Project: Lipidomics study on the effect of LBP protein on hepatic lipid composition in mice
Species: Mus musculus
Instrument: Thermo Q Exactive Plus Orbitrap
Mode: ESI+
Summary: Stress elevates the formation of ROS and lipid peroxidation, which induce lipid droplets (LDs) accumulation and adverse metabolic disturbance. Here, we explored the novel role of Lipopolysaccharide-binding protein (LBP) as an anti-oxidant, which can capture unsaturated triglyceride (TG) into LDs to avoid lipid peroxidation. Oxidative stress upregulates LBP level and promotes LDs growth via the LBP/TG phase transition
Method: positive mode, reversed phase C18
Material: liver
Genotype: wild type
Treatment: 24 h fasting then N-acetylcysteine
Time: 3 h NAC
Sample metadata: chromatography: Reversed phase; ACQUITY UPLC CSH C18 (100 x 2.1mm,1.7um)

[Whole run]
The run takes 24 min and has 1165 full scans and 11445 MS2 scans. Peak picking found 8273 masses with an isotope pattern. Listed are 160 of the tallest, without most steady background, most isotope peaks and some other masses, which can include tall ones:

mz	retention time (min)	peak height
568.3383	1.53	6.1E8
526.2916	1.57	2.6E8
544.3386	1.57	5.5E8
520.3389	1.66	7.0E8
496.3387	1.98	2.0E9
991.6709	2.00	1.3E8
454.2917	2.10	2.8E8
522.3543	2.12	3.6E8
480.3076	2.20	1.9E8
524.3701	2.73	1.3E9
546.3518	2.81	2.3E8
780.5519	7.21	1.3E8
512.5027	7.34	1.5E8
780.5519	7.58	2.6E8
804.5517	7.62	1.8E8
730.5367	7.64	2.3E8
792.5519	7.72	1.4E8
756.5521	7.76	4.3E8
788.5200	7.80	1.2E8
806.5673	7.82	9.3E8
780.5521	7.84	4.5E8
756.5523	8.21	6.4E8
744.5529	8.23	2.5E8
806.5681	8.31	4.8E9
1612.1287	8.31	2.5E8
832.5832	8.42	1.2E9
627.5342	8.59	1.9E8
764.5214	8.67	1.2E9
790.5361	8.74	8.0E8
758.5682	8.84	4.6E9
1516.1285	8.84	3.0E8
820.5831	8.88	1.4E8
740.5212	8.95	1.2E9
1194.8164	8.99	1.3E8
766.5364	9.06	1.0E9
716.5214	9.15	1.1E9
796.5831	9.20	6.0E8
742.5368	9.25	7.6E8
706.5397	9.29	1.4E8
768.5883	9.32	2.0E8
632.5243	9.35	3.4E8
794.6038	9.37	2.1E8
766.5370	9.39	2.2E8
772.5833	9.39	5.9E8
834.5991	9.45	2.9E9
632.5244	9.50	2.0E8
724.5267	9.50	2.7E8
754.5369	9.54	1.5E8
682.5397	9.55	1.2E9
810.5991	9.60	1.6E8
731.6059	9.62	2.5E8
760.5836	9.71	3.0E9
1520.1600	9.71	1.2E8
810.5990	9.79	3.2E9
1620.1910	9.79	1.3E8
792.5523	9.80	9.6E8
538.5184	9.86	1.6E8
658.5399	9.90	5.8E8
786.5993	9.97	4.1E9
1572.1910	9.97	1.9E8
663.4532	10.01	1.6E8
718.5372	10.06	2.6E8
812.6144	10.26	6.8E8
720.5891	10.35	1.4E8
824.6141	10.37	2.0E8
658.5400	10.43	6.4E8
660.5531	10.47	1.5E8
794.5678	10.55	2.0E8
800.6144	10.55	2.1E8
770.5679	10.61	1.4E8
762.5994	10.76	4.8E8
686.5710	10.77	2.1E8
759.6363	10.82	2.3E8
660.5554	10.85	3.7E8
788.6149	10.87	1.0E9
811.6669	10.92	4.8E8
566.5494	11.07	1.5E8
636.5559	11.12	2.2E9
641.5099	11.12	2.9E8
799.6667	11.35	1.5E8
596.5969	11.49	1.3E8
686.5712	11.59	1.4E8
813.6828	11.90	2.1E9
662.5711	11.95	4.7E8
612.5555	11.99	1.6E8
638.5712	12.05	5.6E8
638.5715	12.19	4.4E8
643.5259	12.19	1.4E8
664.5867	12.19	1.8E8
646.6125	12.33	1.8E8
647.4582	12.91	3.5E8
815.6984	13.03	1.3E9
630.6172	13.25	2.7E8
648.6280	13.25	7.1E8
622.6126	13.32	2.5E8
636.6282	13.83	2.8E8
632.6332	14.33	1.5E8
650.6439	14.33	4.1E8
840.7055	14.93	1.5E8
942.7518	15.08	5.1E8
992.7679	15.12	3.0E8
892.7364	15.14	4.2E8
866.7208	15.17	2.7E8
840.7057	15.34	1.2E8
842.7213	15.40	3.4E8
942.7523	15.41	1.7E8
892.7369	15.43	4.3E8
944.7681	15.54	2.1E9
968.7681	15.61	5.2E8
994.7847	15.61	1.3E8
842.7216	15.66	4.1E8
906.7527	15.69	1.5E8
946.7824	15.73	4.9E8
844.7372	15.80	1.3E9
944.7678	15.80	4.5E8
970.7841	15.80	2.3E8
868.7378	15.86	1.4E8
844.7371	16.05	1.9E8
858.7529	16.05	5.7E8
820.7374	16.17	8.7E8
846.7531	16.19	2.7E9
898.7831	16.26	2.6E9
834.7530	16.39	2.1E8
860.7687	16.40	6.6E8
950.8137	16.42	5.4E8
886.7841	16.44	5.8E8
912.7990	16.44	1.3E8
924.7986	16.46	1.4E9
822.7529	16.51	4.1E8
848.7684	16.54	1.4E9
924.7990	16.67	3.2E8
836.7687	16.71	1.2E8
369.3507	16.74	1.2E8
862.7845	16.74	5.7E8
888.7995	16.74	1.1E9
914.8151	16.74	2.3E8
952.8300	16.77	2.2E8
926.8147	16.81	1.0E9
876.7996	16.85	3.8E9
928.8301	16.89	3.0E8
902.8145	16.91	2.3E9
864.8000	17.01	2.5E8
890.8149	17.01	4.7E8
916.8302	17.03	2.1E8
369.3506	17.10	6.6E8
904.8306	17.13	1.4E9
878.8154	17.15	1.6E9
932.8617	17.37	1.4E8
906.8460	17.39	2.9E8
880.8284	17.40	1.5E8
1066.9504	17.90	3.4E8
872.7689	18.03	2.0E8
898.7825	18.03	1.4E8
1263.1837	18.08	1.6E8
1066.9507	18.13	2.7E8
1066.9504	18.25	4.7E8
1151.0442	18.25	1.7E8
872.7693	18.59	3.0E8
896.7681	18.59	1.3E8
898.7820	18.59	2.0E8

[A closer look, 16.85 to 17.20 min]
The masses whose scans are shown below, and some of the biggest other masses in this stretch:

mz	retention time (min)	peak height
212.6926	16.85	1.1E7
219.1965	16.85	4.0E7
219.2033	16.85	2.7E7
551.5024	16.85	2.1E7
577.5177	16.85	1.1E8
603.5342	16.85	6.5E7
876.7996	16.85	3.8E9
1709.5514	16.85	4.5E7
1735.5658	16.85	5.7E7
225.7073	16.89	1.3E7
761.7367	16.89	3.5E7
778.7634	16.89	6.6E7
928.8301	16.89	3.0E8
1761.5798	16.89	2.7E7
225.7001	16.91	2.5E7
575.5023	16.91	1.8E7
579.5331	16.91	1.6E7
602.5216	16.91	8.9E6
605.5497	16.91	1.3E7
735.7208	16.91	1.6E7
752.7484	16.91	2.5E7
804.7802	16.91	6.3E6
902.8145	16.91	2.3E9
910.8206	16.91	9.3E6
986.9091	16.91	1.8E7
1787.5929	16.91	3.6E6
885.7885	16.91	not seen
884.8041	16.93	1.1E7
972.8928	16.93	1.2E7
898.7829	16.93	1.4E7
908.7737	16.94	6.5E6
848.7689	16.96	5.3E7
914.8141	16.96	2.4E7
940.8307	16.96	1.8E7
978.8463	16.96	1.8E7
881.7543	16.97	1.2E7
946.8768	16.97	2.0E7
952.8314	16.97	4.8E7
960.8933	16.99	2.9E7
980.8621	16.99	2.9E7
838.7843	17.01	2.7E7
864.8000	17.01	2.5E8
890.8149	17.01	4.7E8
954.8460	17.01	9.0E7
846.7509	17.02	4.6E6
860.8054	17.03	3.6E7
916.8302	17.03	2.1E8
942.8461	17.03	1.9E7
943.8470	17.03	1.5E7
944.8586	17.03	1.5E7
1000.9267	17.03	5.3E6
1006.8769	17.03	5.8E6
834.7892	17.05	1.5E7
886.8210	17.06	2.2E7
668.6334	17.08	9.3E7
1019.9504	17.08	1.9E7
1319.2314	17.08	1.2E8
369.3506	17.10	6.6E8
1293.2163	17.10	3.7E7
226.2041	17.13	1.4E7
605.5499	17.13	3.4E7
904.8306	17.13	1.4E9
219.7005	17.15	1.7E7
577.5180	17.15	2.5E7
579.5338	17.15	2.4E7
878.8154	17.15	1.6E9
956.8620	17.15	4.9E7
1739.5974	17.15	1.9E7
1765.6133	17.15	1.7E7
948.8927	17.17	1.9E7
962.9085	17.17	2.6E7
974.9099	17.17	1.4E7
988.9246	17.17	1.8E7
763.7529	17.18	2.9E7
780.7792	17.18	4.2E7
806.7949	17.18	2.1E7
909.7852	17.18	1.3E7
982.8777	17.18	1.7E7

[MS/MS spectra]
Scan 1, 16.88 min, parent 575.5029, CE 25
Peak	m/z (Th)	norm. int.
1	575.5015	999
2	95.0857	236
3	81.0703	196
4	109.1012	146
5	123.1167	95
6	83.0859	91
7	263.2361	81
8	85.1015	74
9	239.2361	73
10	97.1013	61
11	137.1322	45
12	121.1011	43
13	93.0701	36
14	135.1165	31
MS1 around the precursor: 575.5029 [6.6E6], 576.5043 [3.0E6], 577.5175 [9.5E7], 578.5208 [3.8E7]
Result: Ion formula probably C37H67O4+.
Peak assignments:
575.5015 C37H67O4+ precursor
137.1322 C10H17+
135.1165 C10H15+
123.1167 C9H15+
121.1011 C9H13+
109.1012 C8H13+
97.1013 C7H13+
95.0857 C7H11+
93.0701 C7H9+
85.1015 C6H13+
83.0859 C6H11+
81.0703 C6H9+

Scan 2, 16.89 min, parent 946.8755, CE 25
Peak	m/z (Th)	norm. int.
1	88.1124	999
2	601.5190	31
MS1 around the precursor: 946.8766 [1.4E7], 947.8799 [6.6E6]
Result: Ion formula probably C60H116NO6+.

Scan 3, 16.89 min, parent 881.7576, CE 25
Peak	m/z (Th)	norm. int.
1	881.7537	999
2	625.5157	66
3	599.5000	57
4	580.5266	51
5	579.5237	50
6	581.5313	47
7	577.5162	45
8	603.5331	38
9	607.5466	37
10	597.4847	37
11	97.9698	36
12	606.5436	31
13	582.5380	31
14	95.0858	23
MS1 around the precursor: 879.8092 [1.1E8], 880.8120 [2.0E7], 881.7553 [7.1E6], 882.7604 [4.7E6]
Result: Likely formula C55H102O6 ([M+Na]+, ion C55H102NaO6+). Likely class: Glycerolipids.
Peak assignments:
881.7537 C55H102NaO6+ precursor
625.5157 C39H70NaO4+
607.5466 C40H72NaO2+
603.5331 C37H72NaO4+
599.5000 C37H68NaO4+
597.4847 C37H66NaO4+
581.5313 C40H69O2+
577.5162 C35H70NaO4+
95.0858 C7H11+

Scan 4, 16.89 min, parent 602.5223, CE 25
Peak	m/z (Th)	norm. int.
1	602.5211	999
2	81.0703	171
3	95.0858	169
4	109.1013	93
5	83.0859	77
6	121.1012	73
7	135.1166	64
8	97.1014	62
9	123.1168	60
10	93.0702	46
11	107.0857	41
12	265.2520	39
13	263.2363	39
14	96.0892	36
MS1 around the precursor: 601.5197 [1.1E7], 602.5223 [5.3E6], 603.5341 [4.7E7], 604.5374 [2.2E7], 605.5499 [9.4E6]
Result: Fragments with one fitting formula: 135.1166 C10H15+, 123.1168 C9H15+, 121.1012 C9H13+, 109.1013 C8H13+, 107.0857 C8H11+, 97.1014 C7H13+, 95.0858 C7H11+, 93.0702 C7H9+, 83.0859 C6H11+, 81.0703 C6H9+.

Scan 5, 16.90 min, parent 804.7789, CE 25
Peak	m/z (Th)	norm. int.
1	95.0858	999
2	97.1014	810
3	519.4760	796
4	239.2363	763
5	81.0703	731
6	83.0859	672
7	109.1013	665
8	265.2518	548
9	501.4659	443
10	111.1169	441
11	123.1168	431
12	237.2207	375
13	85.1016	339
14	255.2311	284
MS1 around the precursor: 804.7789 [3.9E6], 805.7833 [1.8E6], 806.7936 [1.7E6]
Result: Ion formula probably C52H102NO4+. Another ion of the same compound would help confirm this.
Peak assignments:
519.4760 C34H63O3+
239.2363 C16H31O+
123.1168 C9H15+
111.1169 C8H15+
109.1013 C8H13+
97.1014 C7H13+
95.0858 C7H11+
85.1016 C6H13+
83.0859 C6H11+
81.0703 C6H9+

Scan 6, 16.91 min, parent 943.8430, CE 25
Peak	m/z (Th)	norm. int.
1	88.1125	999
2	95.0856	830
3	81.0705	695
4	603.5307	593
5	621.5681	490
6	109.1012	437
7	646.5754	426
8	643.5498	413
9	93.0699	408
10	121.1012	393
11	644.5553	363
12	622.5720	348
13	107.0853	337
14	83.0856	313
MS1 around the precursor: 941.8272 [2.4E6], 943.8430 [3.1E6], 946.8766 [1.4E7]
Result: Ion formula C59H111N2O6+; adduct and structure open. Another ion of the same compound would help confirm this.
Peak assignments:
646.5754 C41H76NO4+
622.5720 C43H74O2+•
603.5307 C34H71N2O6+
121.1012 C9H13+
109.1012 C8H13+
107.0853 C8H11+
95.0856 C7H11+
93.0699 C7H9+
88.1125 C5H14N+
83.0856 C6H11+
81.0705 C6H9+

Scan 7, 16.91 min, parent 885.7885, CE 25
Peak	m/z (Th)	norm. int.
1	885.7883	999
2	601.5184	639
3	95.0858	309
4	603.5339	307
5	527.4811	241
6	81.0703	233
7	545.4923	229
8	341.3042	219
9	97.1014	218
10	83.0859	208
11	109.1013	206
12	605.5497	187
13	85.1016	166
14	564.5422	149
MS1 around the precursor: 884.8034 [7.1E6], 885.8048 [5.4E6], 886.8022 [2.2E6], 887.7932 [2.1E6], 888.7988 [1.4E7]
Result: Likely formula C57H104O6 ([M+H]+, ion C57H105O6+). Likely class: Glycerolipids.
Peak assignments:
885.7883 C57H105O6+ precursor
605.5497 C39H73O4+
603.5339 C39H71O4+
601.5184 C39H69O4+
545.4923 C36H65O3+
527.4811 C36H63O2+
341.3042 C21H41O3+
109.1013 C8H13+
97.1014 C7H13+
95.0858 C7H11+
85.1016 C6H13+
83.0859 C6H11+
81.0703 C6H9+

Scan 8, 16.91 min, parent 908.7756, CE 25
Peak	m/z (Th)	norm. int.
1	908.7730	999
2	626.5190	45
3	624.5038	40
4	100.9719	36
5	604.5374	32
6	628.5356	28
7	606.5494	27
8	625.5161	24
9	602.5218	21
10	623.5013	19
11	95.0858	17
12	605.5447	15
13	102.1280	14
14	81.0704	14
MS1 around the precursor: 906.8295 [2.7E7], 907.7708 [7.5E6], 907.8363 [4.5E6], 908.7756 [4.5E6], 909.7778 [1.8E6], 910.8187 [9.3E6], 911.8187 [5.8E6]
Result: Ion formula probably C57H104NaO6+. What was isolated is the M+1 isotope of that ion.

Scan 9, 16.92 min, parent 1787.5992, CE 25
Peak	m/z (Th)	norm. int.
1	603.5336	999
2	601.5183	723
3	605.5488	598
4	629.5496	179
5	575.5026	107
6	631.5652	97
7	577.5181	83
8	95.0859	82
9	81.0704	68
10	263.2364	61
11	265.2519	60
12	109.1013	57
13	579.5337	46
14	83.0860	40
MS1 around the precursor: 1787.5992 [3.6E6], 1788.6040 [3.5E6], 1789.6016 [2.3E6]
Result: Ion formula probably C114H212NO12+. Another ion of the same compound would help confirm this. Much of the strong signal is not assigned to this ion.

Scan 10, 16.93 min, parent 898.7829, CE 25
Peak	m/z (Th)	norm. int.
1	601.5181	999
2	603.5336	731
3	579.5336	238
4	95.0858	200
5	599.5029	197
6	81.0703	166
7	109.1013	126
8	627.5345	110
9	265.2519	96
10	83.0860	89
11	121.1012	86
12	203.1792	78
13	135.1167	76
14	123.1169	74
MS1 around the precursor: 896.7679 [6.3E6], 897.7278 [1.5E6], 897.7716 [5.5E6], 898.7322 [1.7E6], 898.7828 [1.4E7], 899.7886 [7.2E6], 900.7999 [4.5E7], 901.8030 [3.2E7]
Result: Likely formula C57H100O6 ([M+NH4]+, ion C57H104NO6+). Likely class: Glycerolipids.
Peak assignments:
627.5345 C41H71O4+
603.5336 C39H71O4+
601.5181 C39H69O4+
599.5029 C39H67O4+
579.5336 C37H71O4+
203.1792 C15H23+
135.1167 C10H15+
123.1169 C9H15+
121.1012 C9H13+
109.1013 C8H13+
95.0858 C7H11+
83.0860 C6H11+
81.0703 C6H9+

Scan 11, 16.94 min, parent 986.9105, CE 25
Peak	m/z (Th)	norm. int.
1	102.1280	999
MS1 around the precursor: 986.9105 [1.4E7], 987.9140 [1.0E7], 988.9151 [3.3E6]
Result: Ion formula probably C63H120NO6+. Likely class: Glycerolipids.

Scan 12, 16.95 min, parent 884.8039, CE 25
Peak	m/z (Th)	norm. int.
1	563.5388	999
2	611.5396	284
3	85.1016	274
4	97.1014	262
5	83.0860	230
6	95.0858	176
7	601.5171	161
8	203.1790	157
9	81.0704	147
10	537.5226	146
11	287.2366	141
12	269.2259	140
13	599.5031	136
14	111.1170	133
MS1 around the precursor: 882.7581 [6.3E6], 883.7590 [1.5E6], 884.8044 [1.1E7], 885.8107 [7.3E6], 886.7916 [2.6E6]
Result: Ion formula probably C57H106NO5+.
Peak assignments:
611.5396 C41H71O3+
599.5031 C39H67O4+
563.5388 C37H71O3+
287.2366 C20H31O+
269.2259 C20H29+
203.1790 C15H23+
111.1170 C8H15+
97.1014 C7H13+
95.0858 C7H11+
85.1016 C6H13+
83.0860 C6H11+
81.0704 C6H9+

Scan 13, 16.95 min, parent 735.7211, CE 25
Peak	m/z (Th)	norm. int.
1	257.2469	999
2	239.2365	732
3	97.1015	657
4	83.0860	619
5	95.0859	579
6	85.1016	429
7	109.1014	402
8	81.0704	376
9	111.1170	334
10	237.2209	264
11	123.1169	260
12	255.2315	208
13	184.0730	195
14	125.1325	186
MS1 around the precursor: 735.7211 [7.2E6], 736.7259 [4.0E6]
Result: Ion formula probably C48H95O4+.
Peak assignments:
257.2469 C16H33O2+
255.2315 C16H31O2+
239.2365 C16H31O+
237.2209 C16H29O+
125.1325 C9H17+
123.1169 C9H15+
111.1170 C8H15+
109.1014 C8H13+
97.1015 C7H13+
95.0859 C7H11+
85.1016 C6H13+
83.0860 C6H11+
81.0704 C6H9+

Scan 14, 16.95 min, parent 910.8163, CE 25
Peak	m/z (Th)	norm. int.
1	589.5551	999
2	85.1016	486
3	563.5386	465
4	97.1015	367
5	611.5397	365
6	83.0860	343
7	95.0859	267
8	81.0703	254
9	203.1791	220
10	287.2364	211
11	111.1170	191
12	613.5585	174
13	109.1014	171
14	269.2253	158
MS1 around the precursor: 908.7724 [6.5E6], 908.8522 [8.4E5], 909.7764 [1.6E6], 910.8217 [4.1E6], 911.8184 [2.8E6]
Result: Ion formula C59H108NO5+; adduct and structure open. Likely class: Glycerolipids. This scan alone may not settle the call.
Peak assignments:
613.5585 C41H73O3+
611.5397 C41H71O3+
589.5551 C39H73O3+
563.5386 C37H71O3+
287.2364 C20H31O+
203.1791 C15H23+
111.1170 C8H15+
109.1014 C8H13+
97.1015 C7H13+
95.0859 C7H11+
85.1016 C6H13+
83.0860 C6H11+
81.0703 C6H9+

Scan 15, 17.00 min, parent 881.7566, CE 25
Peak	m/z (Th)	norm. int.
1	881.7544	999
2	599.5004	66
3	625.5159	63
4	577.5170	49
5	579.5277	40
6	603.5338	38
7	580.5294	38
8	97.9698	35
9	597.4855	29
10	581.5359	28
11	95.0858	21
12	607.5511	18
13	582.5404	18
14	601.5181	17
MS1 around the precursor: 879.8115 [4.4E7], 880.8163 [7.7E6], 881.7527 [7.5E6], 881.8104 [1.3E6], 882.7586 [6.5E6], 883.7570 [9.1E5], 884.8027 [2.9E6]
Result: Likely formula C55H102O6 ([M+Na]+, ion C55H102NaO6+). Likely class: Glycerolipids. This scan alone may not settle the call.
Peak assignments:
881.7544 C55H102NaO6+ precursor
625.5159 C39H70NaO4+
599.5004 C37H68NaO4+
597.4855 C37H66NaO4+
582.5404 C40H70O2+•
577.5170 C35H70NaO4+
95.0858 C7H11+

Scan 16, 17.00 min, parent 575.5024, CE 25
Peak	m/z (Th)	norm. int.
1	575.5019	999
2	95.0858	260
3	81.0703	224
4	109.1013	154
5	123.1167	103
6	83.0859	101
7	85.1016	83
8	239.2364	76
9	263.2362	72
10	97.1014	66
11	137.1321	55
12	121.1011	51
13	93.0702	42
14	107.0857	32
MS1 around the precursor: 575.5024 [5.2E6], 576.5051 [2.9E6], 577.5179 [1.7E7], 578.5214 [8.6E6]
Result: Ion formula probably C37H67O4+. This spectrum alone may not be enough to confirm it.
Peak assignments:
575.5019 C37H67O4+ precursor
239.2364 C16H31O+
137.1321 C10H17+
123.1167 C9H15+
121.1011 C9H13+
109.1013 C8H13+
107.0857 C8H11+
97.1014 C7H13+
95.0858 C7H11+
93.0702 C7H9+
85.1016 C6H13+
83.0859 C6H11+
81.0703 C6H9+

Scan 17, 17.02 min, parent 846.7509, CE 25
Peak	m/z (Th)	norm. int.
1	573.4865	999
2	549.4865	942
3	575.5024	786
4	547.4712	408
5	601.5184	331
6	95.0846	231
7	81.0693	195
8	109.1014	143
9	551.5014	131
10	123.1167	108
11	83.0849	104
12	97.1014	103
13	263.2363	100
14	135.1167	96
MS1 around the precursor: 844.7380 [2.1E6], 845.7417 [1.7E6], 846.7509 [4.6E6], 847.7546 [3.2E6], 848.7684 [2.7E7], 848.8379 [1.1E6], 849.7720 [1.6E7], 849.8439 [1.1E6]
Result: Likely formula C53H96O6 ([M+NH4]+, ion C53H100NO6+). Likely class: Glycerolipids.
Peak assignments:
601.5184 C39H69O4+
575.5024 C37H67O4+
573.4865 C37H65O4+
549.4865 C35H65O4+
547.4712 C35H63O4+
263.2363 C18H31O+
135.1167 C10H15+
123.1167 C9H15+
109.1014 C8H13+
97.1014 C7H13+
83.0849 C6H11+
81.0693 C6H9+

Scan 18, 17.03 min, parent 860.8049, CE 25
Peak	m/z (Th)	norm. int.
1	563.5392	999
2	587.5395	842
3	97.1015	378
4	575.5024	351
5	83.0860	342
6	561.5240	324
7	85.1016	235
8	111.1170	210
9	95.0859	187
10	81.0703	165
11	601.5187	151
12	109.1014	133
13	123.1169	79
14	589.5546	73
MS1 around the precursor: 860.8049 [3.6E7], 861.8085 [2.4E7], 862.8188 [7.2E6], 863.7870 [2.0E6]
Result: Likely formula C55H102O5 ([M+NH4]+, ion C55H106NO5+). Likely class: Glycerolipids.
Peak assignments:
589.5546 C39H73O3+
587.5395 C39H71O3+
575.5024 C37H67O4+
563.5392 C37H71O3+
561.5240 C37H69O3+
123.1169 C9H15+
111.1170 C8H15+
109.1014 C8H13+
97.1015 C7H13+
95.0859 C7H11+
85.1016 C6H13+
83.0860 C6H11+
81.0703 C6H9+

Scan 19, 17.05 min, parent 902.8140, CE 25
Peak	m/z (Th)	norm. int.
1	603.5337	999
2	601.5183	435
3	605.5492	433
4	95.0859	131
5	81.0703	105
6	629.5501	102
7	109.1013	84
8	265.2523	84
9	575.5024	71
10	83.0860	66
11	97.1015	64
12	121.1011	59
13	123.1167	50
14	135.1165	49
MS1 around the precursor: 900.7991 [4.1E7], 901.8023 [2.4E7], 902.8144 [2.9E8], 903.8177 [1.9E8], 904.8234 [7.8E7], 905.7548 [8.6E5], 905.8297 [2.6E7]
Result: [M+NH4]+ of TG 54:3, C57H104O6 (rule-based lipid annotation). Only the total of carbons and double bonds is known.
Peak assignments:
629.5501 C41H73O4+
605.5492 C39H73O4+
603.5337 C39H71O4+
601.5183 C39H69O4+
575.5024 C37H67O4+
265.2523 C18H33O+
135.1165 C10H15+
123.1167 C9H15+
121.1011 C9H13+
109.1013 C8H13+
97.1015 C7H13+
95.0859 C7H11+
83.0860 C6H11+
81.0703 C6H9+

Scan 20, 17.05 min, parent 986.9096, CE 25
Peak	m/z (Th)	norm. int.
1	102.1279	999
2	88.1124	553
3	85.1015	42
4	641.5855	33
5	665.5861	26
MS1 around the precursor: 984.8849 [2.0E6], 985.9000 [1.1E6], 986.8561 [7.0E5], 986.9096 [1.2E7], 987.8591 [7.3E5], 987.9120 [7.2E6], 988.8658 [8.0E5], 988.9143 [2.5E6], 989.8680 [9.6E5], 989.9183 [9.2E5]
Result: Ion formula C63H120NO6+; adduct and structure open. Likely class: Glycerolipids. This scan alone may not settle the call.
Peak assignments:
85.1015 C6H13+

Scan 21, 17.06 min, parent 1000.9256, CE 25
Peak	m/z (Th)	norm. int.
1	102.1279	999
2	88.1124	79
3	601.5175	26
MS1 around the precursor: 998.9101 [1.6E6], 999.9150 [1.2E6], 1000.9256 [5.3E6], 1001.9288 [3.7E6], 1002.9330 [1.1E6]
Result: Ion formula probably C64H122NO6+. Likely class: Glycerolipids.

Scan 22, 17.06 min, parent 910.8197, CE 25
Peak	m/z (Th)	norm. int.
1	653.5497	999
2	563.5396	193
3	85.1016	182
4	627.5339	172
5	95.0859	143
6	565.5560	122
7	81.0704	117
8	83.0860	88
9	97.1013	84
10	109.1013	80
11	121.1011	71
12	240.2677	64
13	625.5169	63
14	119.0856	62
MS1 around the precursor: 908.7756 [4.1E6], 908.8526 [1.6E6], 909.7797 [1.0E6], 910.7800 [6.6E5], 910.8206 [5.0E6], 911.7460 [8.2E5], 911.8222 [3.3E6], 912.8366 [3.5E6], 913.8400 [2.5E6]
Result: Ion formula probably C59H108NO5+.
Peak assignments:
653.5497 C43H73O4+
627.5339 C41H71O4+
565.5560 C37H73O3+
563.5396 C37H71O3+
121.1011 C9H13+
119.0856 C9H11+
109.1013 C8H13+
97.1013 C7H13+
95.0859 C7H11+
85.1016 C6H13+
83.0860 C6H11+
81.0704 C6H9+

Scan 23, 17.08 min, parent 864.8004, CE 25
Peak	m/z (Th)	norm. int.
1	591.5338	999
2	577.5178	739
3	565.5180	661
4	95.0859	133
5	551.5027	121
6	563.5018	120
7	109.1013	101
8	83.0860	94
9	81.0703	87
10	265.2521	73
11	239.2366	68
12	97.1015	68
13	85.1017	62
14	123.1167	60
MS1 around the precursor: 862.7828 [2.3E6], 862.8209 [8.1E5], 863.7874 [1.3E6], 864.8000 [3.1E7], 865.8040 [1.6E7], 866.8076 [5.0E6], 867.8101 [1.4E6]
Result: [M+NH4]+ of TG 51:1, C54H102O6 (rule-based lipid annotation).
Peak assignments:
591.5338 C38H71O4+
577.5178 C37H69O4+
565.5180 C36H69O4+
551.5027 C35H67O4+
265.2521 C18H33O+
239.2366 C16H31O+
123.1167 C9H15+
109.1013 C8H13+
97.1015 C7H13+
95.0859 C7H11+
85.1017 C6H13+
83.0860 C6H11+
81.0703 C6H9+

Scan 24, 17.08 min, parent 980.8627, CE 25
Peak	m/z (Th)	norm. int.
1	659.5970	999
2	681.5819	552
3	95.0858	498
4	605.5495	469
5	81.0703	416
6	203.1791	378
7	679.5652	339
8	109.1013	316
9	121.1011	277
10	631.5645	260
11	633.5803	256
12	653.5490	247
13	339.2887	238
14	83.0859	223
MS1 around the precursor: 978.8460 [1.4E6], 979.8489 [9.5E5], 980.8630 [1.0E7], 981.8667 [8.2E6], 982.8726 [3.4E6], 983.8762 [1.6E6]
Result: Level 3: TG 60:6 | C63H110O6 | [M+NH4]+.
Peak assignments:
681.5819 C45H77O4+
679.5652 C45H75O4+
659.5970 C43H79O4+
653.5490 C43H73O4+
633.5803 C41H77O4+
631.5645 C41H75O4+
605.5495 C39H73O4+
339.2887 C21H39O3+
203.1791 C15H23+
121.1011 C9H13+
109.1013 C8H13+
95.0858 C7H11+
83.0859 C6H11+
81.0703 C6H9+

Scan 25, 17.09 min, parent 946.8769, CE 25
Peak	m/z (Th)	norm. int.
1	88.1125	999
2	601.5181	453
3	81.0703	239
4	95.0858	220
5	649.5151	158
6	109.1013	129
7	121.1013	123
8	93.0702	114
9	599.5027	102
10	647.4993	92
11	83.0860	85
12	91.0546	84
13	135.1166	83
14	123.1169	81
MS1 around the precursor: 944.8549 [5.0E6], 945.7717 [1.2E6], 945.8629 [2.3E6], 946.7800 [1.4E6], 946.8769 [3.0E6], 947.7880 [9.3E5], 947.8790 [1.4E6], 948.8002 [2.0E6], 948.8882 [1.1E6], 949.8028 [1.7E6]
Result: Ion formula probably C60H116NO6+. Likely class: Glycerolipids. This scan alone may not settle the call.
Peak assignments:
135.1166 C10H15+
123.1169 C9H15+
121.1013 C9H13+
109.1013 C8H13+
95.0858 C7H11+
93.0702 C7H9+
91.0546 C7H7+
83.0860 C6H11+
81.0703 C6H9+

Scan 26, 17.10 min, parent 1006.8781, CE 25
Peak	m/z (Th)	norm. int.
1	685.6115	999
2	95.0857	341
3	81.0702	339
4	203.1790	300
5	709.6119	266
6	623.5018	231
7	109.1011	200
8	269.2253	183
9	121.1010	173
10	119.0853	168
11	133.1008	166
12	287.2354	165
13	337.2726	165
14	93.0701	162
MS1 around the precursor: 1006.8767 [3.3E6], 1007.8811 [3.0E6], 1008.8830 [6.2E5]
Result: triacylglycerol; TG 62:7; C65H112O6; [M+NH4]+.
Peak assignments:
709.6119 C47H81O4+
685.6115 C45H81O4+
203.1790 C15H23+
133.1008 C10H13+
121.1010 C9H13+
119.0853 C9H11+
109.1011 C8H13+
95.0857 C7H11+
93.0701 C7H9+
81.0702 C6H9+

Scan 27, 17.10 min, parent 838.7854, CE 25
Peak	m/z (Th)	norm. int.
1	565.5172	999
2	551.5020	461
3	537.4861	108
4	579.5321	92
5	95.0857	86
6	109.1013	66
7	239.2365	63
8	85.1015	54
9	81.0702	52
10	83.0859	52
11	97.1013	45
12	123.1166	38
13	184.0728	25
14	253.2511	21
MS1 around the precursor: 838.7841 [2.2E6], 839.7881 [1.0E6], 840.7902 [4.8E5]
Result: [M+NH4]+ of TG 49:0, C52H100O6 (rule-based lipid annotation).
Peak assignments:
239.2365 C16H31O+
109.1013 C8H13+
97.1013 C7H13+
95.0857 C7H11+
85.1015 C6H13+
83.0859 C6H11+
81.0702 C6H9+

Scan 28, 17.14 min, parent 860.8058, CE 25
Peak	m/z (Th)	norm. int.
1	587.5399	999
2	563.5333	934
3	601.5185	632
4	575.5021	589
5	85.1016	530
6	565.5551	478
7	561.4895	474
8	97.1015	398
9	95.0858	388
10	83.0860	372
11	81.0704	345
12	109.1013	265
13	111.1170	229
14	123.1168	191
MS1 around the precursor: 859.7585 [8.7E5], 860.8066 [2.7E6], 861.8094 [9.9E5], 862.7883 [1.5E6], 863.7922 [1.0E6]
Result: Likely formula C55H102O5 ([M+NH4]+, ion C55H106NO5+). Likely class: Glycerolipids.
Peak assignments:
587.5399 C39H71O3+
575.5021 C37H67O4+
565.5551 C37H73O3+
561.4895 C36H65O4+
123.1168 C9H15+
111.1170 C8H15+
109.1013 C8H13+
97.1015 C7H13+
95.0858 C7H11+
85.1016 C6H13+
83.0860 C6H11+
81.0704 C6H9+

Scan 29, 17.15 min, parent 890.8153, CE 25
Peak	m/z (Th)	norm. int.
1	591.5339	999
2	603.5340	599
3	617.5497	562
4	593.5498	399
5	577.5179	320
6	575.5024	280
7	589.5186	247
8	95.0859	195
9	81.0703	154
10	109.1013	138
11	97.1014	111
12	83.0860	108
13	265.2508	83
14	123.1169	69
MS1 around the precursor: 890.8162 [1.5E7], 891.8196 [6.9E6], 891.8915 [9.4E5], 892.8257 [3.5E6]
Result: Level 3: TG 53:2 | C56H104O6 | [M+NH4]+.
Peak assignments:
617.5497 C40H73O4+
603.5340 C39H71O4+
593.5498 C38H73O4+
591.5339 C38H71O4+
589.5186 C38H69O4+
577.5179 C37H69O4+
575.5024 C37H67O4+
123.1169 C9H15+
109.1013 C8H13+
97.1014 C7H13+
95.0859 C7H11+
83.0860 C6H11+
81.0703 C6H9+

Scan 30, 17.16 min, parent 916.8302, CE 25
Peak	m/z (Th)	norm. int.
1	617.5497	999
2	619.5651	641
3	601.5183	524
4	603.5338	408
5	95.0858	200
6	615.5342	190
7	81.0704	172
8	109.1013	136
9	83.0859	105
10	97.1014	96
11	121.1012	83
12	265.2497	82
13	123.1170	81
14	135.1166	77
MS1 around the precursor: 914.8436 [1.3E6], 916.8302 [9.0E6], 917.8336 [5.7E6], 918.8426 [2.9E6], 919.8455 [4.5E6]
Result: Level 3: TG 55:3 | C58H106O6 | [M+NH4]+.
Peak assignments:
619.5651 C40H75O4+
617.5497 C40H73O4+
615.5342 C40H71O4+
603.5338 C39H71O4+
601.5183 C39H69O4+
135.1166 C10H15+
123.1170 C9H15+
121.1012 C9H13+
109.1013 C8H13+
97.1014 C7H13+
95.0858 C7H11+
83.0859 C6H11+
81.0704 C6H9+

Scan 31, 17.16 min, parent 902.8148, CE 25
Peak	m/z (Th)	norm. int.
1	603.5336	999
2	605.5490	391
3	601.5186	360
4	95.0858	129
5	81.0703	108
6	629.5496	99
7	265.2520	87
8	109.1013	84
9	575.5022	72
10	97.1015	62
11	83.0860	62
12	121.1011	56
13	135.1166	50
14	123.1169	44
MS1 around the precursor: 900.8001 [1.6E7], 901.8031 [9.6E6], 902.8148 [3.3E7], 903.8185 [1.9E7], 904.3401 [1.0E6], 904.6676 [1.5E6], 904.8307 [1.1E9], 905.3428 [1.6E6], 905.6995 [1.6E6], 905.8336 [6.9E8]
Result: Level 3: TG 54:3 | C57H104O6 | [M+NH4]+.
Peak assignments:
629.5496 C41H73O4+
605.5490 C39H73O4+
603.5336 C39H71O4+
601.5186 C39H69O4+
575.5022 C37H67O4+
265.2520 C18H33O+
135.1166 C10H15+
123.1169 C9H15+
121.1011 C9H13+
109.1013 C8H13+
97.1015 C7H13+
95.0858 C7H11+
83.0860 C6H11+
81.0703 C6H9+

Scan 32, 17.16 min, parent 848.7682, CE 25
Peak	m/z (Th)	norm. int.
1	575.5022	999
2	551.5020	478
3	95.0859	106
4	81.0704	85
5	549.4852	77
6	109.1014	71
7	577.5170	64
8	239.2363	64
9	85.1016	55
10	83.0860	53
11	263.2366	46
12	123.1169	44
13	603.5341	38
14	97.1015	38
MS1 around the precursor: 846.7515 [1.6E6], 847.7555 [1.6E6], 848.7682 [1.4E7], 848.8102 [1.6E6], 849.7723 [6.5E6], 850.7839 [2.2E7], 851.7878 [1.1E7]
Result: Lipid: TG 50:2 (C53H98O6, [M+NH4]+).
Peak assignments:
575.5022 C37H67O4+
263.2366 C18H31O+
123.1169 C9H15+
109.1014 C8H13+
95.0859 C7H11+
85.1016 C6H13+
83.0860 C6H11+
81.0704 C6H9+

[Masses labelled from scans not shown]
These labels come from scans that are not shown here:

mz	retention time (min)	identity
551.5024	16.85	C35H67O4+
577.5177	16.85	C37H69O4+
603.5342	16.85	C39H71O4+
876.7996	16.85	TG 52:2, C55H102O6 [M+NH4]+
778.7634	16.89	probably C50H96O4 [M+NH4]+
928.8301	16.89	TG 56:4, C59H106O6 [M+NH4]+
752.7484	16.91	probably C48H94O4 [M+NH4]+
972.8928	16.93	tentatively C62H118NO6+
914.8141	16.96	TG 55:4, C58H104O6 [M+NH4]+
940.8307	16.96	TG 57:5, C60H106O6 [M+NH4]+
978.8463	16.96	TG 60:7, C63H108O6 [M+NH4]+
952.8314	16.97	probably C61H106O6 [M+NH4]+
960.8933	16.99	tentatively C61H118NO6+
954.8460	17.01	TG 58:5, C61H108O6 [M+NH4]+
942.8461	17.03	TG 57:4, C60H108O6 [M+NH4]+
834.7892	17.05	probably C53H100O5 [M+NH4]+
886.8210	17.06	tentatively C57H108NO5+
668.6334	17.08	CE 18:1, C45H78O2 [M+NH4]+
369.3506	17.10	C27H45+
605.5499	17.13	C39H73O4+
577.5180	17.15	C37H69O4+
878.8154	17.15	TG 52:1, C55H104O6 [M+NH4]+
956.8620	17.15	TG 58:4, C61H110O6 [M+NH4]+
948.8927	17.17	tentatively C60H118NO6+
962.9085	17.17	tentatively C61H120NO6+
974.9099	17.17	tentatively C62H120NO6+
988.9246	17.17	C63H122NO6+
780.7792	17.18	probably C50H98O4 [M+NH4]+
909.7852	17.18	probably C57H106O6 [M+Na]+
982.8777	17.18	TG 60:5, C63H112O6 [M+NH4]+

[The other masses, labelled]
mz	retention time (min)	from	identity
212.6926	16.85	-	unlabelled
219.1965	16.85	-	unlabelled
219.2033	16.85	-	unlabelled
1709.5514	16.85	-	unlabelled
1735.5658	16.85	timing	probably [2M+NH4]+ of the molecule that gives 876.7996 (TG 52:2)
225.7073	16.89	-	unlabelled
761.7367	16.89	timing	probably [M+H]+ of the molecule that gives 778.7634 (C50H96O4)
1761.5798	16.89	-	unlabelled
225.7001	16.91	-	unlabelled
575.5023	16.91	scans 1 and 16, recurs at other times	tentatively C37H67O4+ (perhaps background, or a peak's tail)
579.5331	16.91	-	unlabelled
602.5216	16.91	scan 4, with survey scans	probably an isotope peak of 601.5190
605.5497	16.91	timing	probably an in-source fragment of the molecule that gives 902.8145 (TG 54:3)
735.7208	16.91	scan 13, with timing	probably [M+H]+ of the molecule that gives 752.7484 (C48H94O4)
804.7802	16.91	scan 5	tentatively C52H102NO4+
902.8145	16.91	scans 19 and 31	TG 54:3, C57H104O6 [M+NH4]+
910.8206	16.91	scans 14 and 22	probably C59H108NO5+
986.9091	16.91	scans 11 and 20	tentatively C63H120NO6+
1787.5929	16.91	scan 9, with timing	probably [2M+NH4]+ of the molecule that gives 902.8145 (TG 54:3)
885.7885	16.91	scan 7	probably C57H104O6 [M+H]+ (not in the survey scan, so doubtful)
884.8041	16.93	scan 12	tentatively C57H106NO5+
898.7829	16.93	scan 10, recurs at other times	probably C57H100O6 [M+NH4]+ (perhaps background, or a peak's tail)
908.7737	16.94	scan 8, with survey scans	probably an isotope peak of 907.7722
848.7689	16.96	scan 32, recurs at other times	TG 50:2, C53H98O6 [M+NH4]+ (perhaps background, or a peak's tail)
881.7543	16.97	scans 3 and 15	probably C55H102O6 [M+Na]+
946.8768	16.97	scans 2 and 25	tentatively C60H116NO6+
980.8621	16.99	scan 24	TG 60:6, C63H110O6 [M+NH4]+
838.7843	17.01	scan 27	TG 49:0, C52H100O6 [M+NH4]+
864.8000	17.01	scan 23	TG 51:1, C54H102O6 [M+NH4]+
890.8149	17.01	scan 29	TG 53:2, C56H104O6 [M+NH4]+
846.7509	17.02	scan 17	probably C53H96O6 [M+NH4]+
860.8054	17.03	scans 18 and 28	probably C55H102O5 [M+NH4]+
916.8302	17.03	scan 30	TG 55:3, C58H106O6 [M+NH4]+
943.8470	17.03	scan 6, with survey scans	probably an isotope peak of 942.8461, and not the ion that its scan alone suggests
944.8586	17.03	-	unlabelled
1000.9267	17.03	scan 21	tentatively C64H122NO6+
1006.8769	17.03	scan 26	TG 62:7, C65H112O6 [M+NH4]+
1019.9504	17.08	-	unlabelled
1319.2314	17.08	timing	probably [2M+NH4]+ of the molecule that gives 668.6334 (CE 18:1)
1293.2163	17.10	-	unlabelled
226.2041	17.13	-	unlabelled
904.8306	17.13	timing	probably [M+NH4]+ of the molecule that gives 909.7852 (C57H106O6)
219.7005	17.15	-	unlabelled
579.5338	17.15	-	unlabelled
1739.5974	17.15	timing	probably [2M+NH4]+ of the molecule that gives 878.8154 (TG 52:1)
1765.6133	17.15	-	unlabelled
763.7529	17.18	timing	probably [M+H]+ of the molecule that gives 780.7792 (C50H98O4)
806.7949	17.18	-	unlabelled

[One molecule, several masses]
- At 16.85 min, 2 masses probably come from one molecule, TG 52:2 (C55H102O6): 876.7996 [M+NH4]+ and 1735.5658 [2M+NH4]+.
- At 16.89 min, 2 masses probably come from one molecule, C50H96O4: 778.7634 [M+NH4]+ and 761.7367 [M+H]+.
- At 16.91 min, 3 masses probably come from one molecule, TG 54:3 (C57H104O6): 902.8145 [M+NH4]+, 1787.5929 [2M+NH4]+ and 605.5497 fragment.
- At 16.91 min, 2 masses probably come from one molecule, C48H94O4: 752.7484 [M+NH4]+ and 735.7208 [M+H]+.
- At 17.08 min, 2 masses probably come from one molecule, CE 18:1 (C45H78O2): 668.6334 [M+NH4]+ and 1319.2314 [2M+NH4]+.
- At 17.15 min, 2 masses probably come from one molecule, TG 52:1 (C55H104O6): 878.8154 [M+NH4]+ and 1739.5974 [2M+NH4]+.
- At 17.18 min, 2 masses probably come from one molecule, C50H98O4: 780.7792 [M+NH4]+ and 763.7529 [M+H]+.
- At 17.18 min, 2 masses probably come from one molecule, C57H106O6: 909.7852 [M+Na]+ and 904.8306 [M+NH4]+.